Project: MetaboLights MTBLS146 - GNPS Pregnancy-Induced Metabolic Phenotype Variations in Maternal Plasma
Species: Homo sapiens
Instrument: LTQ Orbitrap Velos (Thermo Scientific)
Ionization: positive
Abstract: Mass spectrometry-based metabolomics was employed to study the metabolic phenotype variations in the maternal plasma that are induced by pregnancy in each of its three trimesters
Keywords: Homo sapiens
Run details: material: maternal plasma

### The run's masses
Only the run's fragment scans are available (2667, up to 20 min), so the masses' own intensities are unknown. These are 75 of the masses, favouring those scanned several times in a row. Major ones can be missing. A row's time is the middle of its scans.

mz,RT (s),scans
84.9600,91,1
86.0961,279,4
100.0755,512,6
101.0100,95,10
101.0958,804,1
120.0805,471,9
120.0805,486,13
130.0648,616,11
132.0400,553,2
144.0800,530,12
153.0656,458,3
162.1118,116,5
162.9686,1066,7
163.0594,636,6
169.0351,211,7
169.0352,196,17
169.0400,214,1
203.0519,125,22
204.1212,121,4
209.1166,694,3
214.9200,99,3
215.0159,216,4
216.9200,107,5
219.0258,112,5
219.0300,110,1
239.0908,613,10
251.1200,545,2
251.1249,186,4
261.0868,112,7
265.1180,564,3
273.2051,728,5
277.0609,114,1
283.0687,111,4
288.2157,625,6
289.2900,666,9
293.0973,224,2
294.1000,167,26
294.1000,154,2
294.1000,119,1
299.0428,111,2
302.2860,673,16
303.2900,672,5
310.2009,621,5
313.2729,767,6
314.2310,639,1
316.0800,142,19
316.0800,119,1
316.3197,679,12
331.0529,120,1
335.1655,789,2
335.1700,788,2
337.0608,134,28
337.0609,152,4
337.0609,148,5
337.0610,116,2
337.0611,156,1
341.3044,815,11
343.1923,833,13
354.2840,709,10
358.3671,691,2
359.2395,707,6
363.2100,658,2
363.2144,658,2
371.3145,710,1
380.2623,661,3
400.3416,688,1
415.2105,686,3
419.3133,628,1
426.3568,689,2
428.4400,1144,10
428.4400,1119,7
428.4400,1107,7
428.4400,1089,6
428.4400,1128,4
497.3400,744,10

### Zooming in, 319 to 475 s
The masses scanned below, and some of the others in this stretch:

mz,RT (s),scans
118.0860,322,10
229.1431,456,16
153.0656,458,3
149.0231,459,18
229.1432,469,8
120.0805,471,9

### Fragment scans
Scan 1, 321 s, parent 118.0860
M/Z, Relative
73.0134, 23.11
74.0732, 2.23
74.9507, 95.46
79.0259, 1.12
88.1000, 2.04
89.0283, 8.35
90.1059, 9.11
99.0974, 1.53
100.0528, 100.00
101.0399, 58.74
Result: The ion is C5H12NO2+. This scan alone may not settle the call. Some main peaks are unassigned, so the spectrum may be mixed.

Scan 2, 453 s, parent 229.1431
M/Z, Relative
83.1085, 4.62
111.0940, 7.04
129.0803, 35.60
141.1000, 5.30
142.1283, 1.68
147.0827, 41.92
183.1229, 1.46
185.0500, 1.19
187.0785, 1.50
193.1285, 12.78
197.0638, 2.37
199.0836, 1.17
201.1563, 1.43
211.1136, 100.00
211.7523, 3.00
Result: Tentative composition C12H21O4+. This scan alone may not settle the call. Some main peaks are unassigned, so the spectrum may be mixed.

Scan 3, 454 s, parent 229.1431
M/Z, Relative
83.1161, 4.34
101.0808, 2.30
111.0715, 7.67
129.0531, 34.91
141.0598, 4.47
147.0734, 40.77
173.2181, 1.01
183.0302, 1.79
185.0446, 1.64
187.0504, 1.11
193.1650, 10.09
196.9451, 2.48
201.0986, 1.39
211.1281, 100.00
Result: Tentative composition C12H21O4+. This scan alone may not settle the call. Some main peaks are unassigned, so the spectrum may be mixed.

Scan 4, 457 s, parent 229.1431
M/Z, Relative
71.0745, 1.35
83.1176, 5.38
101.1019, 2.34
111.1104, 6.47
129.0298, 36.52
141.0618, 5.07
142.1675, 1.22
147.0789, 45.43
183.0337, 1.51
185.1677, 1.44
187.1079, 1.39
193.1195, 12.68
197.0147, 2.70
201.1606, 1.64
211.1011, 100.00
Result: Tentative composition C12H21O4+. This scan alone may not settle the call. Some main peaks are unassigned, so the spectrum may be mixed.

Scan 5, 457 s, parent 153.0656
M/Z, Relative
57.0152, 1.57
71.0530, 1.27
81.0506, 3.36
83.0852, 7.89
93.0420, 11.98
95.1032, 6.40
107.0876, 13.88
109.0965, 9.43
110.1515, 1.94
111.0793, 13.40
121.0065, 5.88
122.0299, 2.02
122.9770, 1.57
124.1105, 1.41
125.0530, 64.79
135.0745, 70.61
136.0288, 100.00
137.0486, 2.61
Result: Tentative composition C7H9N2O2+. Some main peaks are unassigned, so the spectrum may be mixed.

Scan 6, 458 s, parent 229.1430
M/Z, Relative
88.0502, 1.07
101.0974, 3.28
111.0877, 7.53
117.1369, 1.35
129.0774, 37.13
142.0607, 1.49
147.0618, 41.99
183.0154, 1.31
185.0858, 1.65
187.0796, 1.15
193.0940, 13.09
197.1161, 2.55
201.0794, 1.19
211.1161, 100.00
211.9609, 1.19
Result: Tentative composition C12H21O4+. This scan alone may not settle the call. Some main peaks are unassigned, so the spectrum may be mixed.

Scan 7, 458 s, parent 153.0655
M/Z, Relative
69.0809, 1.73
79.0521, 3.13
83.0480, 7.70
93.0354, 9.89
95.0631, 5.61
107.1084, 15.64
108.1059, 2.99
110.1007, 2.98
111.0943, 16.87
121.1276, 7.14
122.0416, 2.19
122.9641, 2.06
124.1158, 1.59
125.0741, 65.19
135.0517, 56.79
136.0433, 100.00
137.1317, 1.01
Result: Ion C7H9N2O2+, likely [M+H]+ of C7H8N2O2; structure open. Some main peaks are unassigned, so the spectrum may be mixed.

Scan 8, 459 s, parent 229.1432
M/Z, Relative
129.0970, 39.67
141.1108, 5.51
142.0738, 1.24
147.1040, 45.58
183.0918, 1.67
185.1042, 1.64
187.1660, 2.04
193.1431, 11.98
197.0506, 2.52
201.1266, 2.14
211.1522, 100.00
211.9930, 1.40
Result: Tentative composition C12H21O4+. This scan alone may not settle the call. Some main peaks are unassigned, so the spectrum may be mixed.

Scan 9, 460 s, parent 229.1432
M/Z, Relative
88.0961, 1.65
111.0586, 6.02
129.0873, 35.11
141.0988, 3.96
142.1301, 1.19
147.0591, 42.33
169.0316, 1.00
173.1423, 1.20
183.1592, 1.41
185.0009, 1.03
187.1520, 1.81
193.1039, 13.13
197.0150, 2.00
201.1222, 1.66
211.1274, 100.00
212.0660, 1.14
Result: Tentative composition C12H21O4+. This scan alone may not settle the call. Some main peaks are unassigned, so the spectrum may be mixed.

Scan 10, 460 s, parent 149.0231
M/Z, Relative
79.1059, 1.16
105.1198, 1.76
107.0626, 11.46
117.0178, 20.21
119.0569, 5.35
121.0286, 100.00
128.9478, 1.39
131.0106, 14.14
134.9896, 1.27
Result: Tentative composition C8H5O3+. Confidence 0.65.
Peaks:
  121.0286 C7H5O2+ loss of CO

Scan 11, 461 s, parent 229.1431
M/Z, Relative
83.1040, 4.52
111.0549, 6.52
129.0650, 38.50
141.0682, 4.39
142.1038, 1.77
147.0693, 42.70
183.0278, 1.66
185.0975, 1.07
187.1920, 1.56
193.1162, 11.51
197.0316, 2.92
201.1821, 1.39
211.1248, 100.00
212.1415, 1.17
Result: Ion C12H21O4+, likely [M+H]+ of C12H20O4; structure open. Some main peaks are unassigned, so the spectrum may be mixed.

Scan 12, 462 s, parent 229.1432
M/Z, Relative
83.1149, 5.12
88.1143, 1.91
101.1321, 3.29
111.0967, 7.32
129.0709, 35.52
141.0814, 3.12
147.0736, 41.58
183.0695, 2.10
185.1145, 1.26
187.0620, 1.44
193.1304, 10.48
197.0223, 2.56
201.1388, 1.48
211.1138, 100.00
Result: Tentative composition C12H21O4+. This scan alone may not settle the call. Some main peaks are unassigned, so the spectrum may be mixed.

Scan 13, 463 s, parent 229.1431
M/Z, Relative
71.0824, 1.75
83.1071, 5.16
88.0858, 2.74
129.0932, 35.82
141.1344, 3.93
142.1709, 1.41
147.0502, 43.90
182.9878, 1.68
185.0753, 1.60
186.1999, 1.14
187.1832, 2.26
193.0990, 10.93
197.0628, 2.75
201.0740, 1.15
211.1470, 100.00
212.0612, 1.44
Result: Tentative composition C12H21O4+. This scan alone may not settle the call. Some main peaks are unassigned, so the spectrum may be mixed.

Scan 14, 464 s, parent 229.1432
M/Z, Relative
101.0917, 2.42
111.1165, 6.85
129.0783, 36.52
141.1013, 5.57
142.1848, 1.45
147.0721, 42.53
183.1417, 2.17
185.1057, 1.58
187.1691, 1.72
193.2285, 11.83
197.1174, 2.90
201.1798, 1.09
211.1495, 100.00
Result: Tentative composition C12H21O4+. This scan alone may not settle the call. Some main peaks are unassigned, so the spectrum may be mixed.

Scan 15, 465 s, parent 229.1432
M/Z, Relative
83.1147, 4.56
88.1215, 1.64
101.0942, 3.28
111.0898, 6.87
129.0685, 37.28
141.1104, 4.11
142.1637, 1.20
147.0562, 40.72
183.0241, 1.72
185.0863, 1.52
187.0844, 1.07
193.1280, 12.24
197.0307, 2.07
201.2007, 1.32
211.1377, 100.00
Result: Tentative composition C12H21O4+. This scan alone may not settle the call. Some main peaks are unassigned, so the spectrum may be mixed.

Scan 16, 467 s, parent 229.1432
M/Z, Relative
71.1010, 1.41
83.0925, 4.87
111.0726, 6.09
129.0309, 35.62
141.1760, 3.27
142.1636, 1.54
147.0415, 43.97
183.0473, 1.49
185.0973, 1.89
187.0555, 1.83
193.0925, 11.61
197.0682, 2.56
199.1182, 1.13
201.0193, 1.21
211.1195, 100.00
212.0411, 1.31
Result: Tentative composition C12H21O4+. This scan alone may not settle the call. Some main peaks are unassigned, so the spectrum may be mixed.

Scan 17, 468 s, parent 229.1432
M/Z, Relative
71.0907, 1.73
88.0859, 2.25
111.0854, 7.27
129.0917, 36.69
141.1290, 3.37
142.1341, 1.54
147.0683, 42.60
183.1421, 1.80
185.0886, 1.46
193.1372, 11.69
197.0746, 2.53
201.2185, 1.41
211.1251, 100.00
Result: Tentative composition C12H21O4+. This scan alone may not settle the call. Some main peaks are unassigned, so the spectrum may be mixed.

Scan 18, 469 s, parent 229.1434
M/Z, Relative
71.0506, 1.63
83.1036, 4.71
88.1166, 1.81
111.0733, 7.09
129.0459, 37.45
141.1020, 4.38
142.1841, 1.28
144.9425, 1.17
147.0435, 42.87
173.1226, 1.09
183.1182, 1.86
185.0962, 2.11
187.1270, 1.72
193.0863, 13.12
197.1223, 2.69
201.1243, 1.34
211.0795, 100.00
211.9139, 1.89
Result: Tentative composition C12H21O4+. This scan alone may not settle the call. Some main peaks are unassigned, so the spectrum may be mixed.

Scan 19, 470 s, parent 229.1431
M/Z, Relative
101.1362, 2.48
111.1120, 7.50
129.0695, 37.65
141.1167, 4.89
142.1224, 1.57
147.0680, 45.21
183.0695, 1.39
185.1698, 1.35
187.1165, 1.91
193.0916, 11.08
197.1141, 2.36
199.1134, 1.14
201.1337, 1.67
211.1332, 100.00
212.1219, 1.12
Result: Tentative composition C12H21O4+. This scan alone may not settle the call. Confidence 0.77.
Peaks:
  211.1332 C12H19O3+ loss of H2O
  129.0695 C10H9+

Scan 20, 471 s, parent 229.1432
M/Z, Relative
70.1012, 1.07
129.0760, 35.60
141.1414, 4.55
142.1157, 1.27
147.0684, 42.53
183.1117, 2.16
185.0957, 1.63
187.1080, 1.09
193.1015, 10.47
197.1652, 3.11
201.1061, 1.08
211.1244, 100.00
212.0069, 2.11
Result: Tentative composition C12H21O4+. This scan alone may not settle the call. Some main peaks are unassigned, so the spectrum may be mixed.

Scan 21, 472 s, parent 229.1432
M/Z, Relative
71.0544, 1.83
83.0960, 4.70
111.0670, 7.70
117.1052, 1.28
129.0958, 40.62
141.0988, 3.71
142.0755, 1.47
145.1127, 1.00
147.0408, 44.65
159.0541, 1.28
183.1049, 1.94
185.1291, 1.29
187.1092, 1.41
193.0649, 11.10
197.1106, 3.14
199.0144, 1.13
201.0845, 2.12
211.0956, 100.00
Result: Tentative composition C12H21O4+. This scan alone may not settle the call. Some main peaks are unassigned, so the spectrum may be mixed.

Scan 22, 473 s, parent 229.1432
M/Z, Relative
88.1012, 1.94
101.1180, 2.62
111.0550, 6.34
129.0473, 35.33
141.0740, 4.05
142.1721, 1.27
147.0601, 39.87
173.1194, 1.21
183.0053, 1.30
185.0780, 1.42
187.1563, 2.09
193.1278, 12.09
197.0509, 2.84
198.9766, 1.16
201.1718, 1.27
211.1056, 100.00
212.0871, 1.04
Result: Tentative composition C12H21O4+. This scan alone may not settle the call. Some main peaks are unassigned, so the spectrum may be mixed.

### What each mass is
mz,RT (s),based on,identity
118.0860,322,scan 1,probably C5H12NO2+ (the spectrum may be mixed)
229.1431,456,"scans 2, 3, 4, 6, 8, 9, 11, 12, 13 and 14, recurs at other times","probably C12H20O4 [M+H]+ (the spectrum may be mixed) (perhaps background, or a peak's tail)"
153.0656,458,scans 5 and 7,probably C7H8N2O2 [M+H]+ (the spectrum may be mixed)
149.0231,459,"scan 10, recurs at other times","tentatively C8H5O3+ (perhaps background, or a peak's tail)"
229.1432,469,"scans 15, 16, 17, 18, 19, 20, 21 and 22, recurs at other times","tentatively C12H21O4+ (the spectrum may be mixed) (perhaps background, or a peak's tail)"
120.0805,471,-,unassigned